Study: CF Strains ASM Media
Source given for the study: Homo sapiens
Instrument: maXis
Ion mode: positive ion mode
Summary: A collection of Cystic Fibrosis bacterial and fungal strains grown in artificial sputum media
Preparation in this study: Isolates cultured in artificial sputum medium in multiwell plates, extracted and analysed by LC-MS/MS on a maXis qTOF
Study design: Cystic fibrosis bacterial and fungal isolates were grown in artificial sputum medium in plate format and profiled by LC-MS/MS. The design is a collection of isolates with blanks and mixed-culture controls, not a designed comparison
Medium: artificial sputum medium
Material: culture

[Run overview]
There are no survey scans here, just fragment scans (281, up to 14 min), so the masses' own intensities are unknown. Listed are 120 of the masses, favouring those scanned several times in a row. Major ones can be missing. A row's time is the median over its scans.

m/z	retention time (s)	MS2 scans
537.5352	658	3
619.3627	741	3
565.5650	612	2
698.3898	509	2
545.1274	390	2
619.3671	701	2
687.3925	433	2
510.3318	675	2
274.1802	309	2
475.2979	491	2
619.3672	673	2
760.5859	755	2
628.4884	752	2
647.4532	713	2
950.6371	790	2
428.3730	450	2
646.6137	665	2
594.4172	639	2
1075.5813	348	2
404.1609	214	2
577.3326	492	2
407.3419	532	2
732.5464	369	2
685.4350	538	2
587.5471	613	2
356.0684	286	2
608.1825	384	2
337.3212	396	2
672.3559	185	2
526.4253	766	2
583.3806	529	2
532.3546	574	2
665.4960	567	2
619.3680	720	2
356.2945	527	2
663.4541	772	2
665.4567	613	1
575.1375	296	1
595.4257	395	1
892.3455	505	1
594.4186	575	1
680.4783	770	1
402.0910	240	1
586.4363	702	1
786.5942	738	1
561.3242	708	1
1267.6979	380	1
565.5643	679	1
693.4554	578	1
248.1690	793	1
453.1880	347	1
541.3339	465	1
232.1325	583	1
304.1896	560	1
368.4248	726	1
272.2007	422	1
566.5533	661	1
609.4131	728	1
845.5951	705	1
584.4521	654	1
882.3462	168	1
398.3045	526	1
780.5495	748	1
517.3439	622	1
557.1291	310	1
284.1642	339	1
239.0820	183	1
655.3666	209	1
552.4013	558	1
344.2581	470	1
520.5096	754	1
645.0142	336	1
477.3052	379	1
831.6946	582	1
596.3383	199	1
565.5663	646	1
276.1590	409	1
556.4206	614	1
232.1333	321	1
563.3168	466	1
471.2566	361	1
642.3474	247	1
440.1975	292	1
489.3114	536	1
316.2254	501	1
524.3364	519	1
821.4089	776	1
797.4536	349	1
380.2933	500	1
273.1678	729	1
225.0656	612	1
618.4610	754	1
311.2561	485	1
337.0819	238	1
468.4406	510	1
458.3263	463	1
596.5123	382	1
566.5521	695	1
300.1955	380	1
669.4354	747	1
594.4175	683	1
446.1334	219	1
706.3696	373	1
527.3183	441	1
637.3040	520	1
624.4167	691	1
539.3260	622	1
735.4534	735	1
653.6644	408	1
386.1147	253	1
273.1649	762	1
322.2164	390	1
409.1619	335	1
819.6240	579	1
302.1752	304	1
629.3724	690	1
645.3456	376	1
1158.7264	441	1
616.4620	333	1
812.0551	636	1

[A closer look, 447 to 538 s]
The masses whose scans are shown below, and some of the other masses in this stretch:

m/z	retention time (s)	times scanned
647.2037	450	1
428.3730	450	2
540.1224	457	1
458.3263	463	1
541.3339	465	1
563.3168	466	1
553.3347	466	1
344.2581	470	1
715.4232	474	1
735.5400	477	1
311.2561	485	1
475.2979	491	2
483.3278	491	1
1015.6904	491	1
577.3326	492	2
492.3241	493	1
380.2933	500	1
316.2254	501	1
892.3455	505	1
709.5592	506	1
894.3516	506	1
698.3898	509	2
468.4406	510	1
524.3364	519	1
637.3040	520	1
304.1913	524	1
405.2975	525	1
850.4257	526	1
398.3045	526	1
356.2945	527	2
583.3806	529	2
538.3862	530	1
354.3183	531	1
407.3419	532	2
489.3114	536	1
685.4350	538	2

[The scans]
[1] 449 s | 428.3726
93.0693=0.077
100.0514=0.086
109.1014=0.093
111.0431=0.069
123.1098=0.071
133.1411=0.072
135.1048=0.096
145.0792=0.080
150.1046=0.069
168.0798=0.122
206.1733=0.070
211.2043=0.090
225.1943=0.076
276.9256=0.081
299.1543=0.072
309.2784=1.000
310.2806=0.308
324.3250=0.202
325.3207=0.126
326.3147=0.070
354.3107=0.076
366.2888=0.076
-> Ion formula probably C25H50NO4+.
Fragment ions: 93.0693 = C7H9+; 109.1014 = C8H13+; 111.0431 = C6H7O2+; 211.2043 = C14H27O+; 309.2784 = C20H37O2+ loss of C5H13NO2; 324.3250 = C21H42NO+ loss of C4H8O3

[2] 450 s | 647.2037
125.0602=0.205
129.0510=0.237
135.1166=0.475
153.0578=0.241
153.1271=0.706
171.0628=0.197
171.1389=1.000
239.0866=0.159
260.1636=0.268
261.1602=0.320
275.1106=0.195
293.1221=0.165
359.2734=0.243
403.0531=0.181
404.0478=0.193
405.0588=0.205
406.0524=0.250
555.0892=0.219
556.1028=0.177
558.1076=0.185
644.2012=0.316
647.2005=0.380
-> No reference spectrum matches. No confident formula. Small ions: 135.1166 C10H15+.

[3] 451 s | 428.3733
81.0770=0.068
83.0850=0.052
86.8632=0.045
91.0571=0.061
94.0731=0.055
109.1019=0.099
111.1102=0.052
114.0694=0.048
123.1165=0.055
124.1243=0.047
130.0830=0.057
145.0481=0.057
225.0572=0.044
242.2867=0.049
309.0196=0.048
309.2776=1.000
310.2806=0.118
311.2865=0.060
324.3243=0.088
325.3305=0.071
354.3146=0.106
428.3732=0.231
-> Composition C25H50NO4+; not identified further.
Fragment ions: 83.0850 = C6H11+; 109.1019 = C8H13+; 123.1165 = C9H15+; 309.2776 = C20H37O2+ loss of C5H13NO2; 324.3243 = C21H42NO+ loss of C4H8O3; 428.3732 = precursor

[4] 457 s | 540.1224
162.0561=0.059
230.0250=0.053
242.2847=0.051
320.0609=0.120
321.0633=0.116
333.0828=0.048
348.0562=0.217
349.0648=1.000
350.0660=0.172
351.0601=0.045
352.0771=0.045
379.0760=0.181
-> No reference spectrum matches. Formula candidates: C30H23NO7P+ 0.27.

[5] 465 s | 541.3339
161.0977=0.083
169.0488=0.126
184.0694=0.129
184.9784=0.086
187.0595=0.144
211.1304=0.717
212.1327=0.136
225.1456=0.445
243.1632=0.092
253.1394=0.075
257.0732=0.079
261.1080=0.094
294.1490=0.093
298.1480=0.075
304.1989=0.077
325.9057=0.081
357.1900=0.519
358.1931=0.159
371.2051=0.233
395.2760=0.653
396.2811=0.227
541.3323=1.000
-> Ion formula probably C27H50NaO9+. A better scan would help confirm this.
Fragment ions: 169.0488 = C8H9O4+; 187.0595 = C8H11O5+; 211.1304 = C10H20NaO3+; 225.1456 = C11H22NaO3+; 253.1394 = C12H22NaO4+; 395.2760 = C21H40NaO5+ loss of C6H10O4; 541.3323 = precursor
Ranked candidates for C27H50O9 [M+Na]+: CCCCCCCC(COC1OC(C)C(O)C(O)C1O)CC(=O)OC(CCCCCCC)CC(=O)O 0.11; CCCCCCCC(CC(=O)OC(CCCCCCC)CC(=O)O)OCC1OC(C)C(O)C(O)C1O 0.03; none of these 0.86

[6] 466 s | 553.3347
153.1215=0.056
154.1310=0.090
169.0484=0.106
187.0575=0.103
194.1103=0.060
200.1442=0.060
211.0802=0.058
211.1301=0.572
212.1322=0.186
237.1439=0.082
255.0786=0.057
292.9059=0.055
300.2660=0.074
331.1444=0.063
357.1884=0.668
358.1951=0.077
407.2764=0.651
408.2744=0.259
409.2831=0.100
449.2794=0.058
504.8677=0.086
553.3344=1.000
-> Ion C28H50NaO9+, likely [M+Na]+ of C28H50O9; structure open.
Fragment ions: 187.0575 = C6H12NaO5+; 211.0802 = C7H15O7+; 211.1301 = C10H20NaO3+; 407.2764 = C22H40NaO5+ loss of C6H10O4; 409.2831 = C20H41O8+ loss of C8H9NaO; 553.3344 = precursor
Ranked candidates for C28H50O9 [M+Na]+: CCCCCCC=CCC(CC(=O)OC(CCCCCCC)CC(=O)O)OC1OC(C)C(O)C(O)C1O 0.12; CCCCCCCC=CC(CC(=O)O)OC(=O)CC(CCCCCCC)OC1OC(C)C(O)C(O)C1O (in silico) 0.11; none of these 0.77

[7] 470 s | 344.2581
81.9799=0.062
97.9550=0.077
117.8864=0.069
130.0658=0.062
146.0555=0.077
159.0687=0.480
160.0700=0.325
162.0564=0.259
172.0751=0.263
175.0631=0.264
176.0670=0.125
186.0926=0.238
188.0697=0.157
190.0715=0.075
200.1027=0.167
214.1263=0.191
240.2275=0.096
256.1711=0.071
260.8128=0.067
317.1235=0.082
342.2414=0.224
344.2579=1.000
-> Composition C22H34NO2+; not identified further.

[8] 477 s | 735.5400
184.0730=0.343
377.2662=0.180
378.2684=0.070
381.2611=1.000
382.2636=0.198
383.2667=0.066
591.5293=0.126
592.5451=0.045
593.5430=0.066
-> Ion formula probably C42H76N2O6P+. A better scan would help confirm this.

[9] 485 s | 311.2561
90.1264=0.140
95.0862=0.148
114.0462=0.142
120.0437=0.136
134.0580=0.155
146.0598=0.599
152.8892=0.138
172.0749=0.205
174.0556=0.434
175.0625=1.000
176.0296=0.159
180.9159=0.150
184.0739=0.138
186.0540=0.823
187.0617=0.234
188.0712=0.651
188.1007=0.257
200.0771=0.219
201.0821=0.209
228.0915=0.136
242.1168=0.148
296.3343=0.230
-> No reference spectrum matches. No confident formula. Small ions: 95.0862 C7H11+.

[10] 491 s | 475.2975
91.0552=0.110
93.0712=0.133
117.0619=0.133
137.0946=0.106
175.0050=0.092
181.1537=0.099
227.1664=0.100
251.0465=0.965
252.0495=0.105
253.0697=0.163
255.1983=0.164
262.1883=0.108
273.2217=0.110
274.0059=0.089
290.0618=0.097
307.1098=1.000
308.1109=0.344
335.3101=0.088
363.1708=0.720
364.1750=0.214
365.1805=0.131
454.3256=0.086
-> Ion C28H44O4P+, likely [M+H]+ of C28H43O4P; structure open.
Fragment ions: 91.0552 = C7H7+; 93.0712 = C7H9+; 251.0465 = C12H12O4P+; 273.2217 = C19H29O+; 307.1098 = C16H20O4P+ loss of C12H24; 363.1708 = C20H28O4P+ loss of C8H16
Ranked candidates for C28H43O4P [M+H]+: CC(C)(C)CC(C)(C)c1ccc(OP(=O)(O)Oc2ccc(C(C)(C)CC(C)(C)C)cc2)cc1 0.23; bis(2,4-ditert-butylphenyl) hydrogen phosphate, CC(C)(C)c1ccc(OP(=O)(O)Oc2ccc(C(C)(C)C)cc2C(C)(C)C)c(C(C)(C)C)c1 0.12; bis(4-tert-butylphenyl) 2-ethylhexyl phosphate, CCCCC(CC)COP(=O)(Oc1ccc(C(C)(C)C)cc1)Oc1ccc(C(C)(C)C)cc1 0.03; none of these 0.62

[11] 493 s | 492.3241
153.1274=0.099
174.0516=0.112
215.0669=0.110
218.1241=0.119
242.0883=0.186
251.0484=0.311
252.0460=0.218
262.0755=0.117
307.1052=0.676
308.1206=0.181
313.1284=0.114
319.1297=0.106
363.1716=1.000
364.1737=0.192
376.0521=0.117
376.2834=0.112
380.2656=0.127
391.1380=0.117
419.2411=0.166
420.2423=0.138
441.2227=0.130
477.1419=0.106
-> Elutes with scan 10, and the two masses fit one molecule, C28H43O4P, as [M+H]+ there and [M+NH4]+ here. From this scan alone: Ion formula probably C30H42N3O3+. A better scan would help confirm this.
Fragment ions: 153.1274 = C10H17O+; 307.1052 = C18H15N2O3+ loss of C12H27N; 363.1716 = C22H23N2O3+ loss of C8H19N; 376.2834 = C23H38NO3+ loss of C7H4N2

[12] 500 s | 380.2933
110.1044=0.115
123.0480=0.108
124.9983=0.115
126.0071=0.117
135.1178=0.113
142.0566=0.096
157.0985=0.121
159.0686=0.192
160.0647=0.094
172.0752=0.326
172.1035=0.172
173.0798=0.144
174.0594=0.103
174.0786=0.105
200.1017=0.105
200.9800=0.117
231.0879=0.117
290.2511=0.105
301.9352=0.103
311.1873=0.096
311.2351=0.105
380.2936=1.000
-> Ion formula probably C26H38NO+. A better scan would help confirm this.

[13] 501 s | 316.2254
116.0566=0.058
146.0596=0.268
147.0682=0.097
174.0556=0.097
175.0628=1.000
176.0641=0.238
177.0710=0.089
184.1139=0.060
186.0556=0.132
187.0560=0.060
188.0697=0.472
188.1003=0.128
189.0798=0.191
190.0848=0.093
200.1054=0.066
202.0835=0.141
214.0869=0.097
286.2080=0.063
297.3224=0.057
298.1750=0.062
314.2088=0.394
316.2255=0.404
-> Ion C20H30NO2+, likely [M+H]+ of C20H29NO2; structure open.
Fragment ions: 146.0596 = C9H8NO+ loss of C11H22O; 174.0556 = C10H8NO2+ loss of C10H22; 188.0697 = C11H10NO2+ loss of C9H20; 200.1054 = C13H14NO+ loss of C7H16O; 316.2255 = precursor
Ranked candidates for C20H29NO2 [M+H]+: 1-hydroxy-2-undecylquinolin-4-one, CCCCCCCCCCCc1cc(=O)c2ccccc2n1O 0.15; none of these 0.85

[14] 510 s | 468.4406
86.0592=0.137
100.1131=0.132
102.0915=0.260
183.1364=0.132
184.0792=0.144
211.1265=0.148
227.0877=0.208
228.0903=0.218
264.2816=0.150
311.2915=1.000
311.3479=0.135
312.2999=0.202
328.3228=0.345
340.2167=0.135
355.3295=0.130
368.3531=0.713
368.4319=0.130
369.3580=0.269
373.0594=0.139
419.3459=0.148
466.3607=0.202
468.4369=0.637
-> Ion formula probably C29H58NO3+.

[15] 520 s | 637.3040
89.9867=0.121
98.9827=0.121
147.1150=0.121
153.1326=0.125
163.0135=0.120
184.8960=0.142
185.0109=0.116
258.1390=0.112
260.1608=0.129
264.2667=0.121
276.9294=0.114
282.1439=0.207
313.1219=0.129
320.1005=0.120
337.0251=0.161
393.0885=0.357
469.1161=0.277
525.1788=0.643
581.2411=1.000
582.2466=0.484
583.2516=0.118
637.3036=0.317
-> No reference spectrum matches. No confident formula. Precursor loses C4H8 to 581.2411.

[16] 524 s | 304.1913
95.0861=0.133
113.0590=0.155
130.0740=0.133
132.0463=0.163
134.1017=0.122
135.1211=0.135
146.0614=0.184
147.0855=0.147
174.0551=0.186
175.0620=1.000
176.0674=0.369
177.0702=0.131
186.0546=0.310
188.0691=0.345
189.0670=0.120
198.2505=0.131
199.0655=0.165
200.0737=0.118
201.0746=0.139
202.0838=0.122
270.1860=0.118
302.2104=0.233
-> Composition C18H26NO3+; not identified further. Much of the strong signal is not assigned to this ion.

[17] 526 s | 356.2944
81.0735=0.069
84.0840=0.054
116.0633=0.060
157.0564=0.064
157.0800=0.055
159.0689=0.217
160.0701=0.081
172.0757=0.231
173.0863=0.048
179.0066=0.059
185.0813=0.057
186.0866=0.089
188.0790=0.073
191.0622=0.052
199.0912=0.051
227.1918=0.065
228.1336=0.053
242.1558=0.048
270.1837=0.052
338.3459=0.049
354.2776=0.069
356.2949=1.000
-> Ion formula probably C24H38NO+.

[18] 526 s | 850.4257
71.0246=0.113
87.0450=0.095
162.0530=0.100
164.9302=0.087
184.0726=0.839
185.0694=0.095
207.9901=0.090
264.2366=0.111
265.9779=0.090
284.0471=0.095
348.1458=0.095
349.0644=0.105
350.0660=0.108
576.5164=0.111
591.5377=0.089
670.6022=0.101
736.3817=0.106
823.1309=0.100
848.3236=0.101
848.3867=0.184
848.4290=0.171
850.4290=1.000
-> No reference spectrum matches. No confident formula. Small ions: 87.0450 C4H7O2+, 71.0246 C2H3N2O+.

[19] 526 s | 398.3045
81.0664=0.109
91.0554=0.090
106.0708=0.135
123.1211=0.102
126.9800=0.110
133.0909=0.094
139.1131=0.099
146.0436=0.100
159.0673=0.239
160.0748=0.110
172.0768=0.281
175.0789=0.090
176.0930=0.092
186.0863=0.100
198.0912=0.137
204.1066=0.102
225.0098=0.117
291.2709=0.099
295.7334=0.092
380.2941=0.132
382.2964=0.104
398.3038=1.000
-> Ion formula probably C26H40NO2+.

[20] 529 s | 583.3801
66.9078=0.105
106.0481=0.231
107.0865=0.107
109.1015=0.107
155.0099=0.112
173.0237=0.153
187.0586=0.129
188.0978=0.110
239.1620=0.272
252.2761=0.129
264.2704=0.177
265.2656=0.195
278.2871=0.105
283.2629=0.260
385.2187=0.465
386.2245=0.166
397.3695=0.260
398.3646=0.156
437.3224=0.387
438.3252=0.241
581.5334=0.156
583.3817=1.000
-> Ion formula probably C28H57NO9P+. The selected precursor is its M+1 isotope peak.

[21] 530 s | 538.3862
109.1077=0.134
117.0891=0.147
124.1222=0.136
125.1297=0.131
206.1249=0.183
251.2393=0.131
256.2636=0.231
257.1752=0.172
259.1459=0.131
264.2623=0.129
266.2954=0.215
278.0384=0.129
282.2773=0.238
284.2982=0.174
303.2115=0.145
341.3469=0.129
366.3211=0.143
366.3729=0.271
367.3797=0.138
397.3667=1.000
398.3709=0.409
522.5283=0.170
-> [M+H]+ of LPE 22:0, C27H56NO7P (rule-based lipid annotation).
Fragment ions: 256.2636 = C16H34NO+; 257.1752 = C14H25O4+; 259.1459 = C13H24O3P+; 282.2773 = C18H36NO+; 366.3729 = C24H48NO+ loss of C3H9O6P; 397.3667 = C25H49O3+ loss of C2H8NO4P

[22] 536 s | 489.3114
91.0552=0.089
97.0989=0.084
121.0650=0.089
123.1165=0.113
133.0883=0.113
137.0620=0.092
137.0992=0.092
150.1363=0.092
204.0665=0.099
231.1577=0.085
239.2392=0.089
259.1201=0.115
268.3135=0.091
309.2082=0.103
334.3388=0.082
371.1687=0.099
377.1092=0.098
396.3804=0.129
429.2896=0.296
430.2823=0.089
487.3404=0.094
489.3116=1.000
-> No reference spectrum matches. No confident formula. Precursor loses C2H4O2 to 429.2896. Small ions: 91.0552 C7H7+. Possible markers: 91.0552 (benzyl or tropylium).

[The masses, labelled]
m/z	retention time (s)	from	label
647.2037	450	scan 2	unknown
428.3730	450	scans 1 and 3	tentatively C25H50NO4+
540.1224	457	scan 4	unknown
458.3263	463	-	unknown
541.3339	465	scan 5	tentatively C27H50NaO9+
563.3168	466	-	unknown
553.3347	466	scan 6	probably C28H50O9 [M+Na]+
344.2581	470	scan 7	probably C22H34NO2+
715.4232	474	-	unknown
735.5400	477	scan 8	tentatively C42H76N2O6P+
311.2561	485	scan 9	unknown
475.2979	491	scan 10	probably C28H43O4P [M+H]+
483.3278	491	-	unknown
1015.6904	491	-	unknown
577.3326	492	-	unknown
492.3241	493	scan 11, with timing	tentatively C30H42N3O3+, though it may just be [M+NH4]+ of the molecule that gives 475.2979 (C28H43O4P)
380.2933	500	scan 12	tentatively C26H38NO+
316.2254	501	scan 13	probably C20H29NO2 [M+H]+
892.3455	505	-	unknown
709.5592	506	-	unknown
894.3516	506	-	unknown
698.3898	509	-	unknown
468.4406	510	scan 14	tentatively C29H58NO3+
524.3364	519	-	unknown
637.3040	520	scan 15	unknown
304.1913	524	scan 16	probably C18H26NO3+ (the spectrum may be mixed)
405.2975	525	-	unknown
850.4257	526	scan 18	unknown
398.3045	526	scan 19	tentatively C26H40NO2+
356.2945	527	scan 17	tentatively C24H38NO+
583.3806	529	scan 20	perhaps an isotope peak of C28H57NO9P+
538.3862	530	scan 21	LPE 22:0, C27H56NO7P [M+H]+
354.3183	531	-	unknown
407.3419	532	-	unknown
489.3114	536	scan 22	unknown
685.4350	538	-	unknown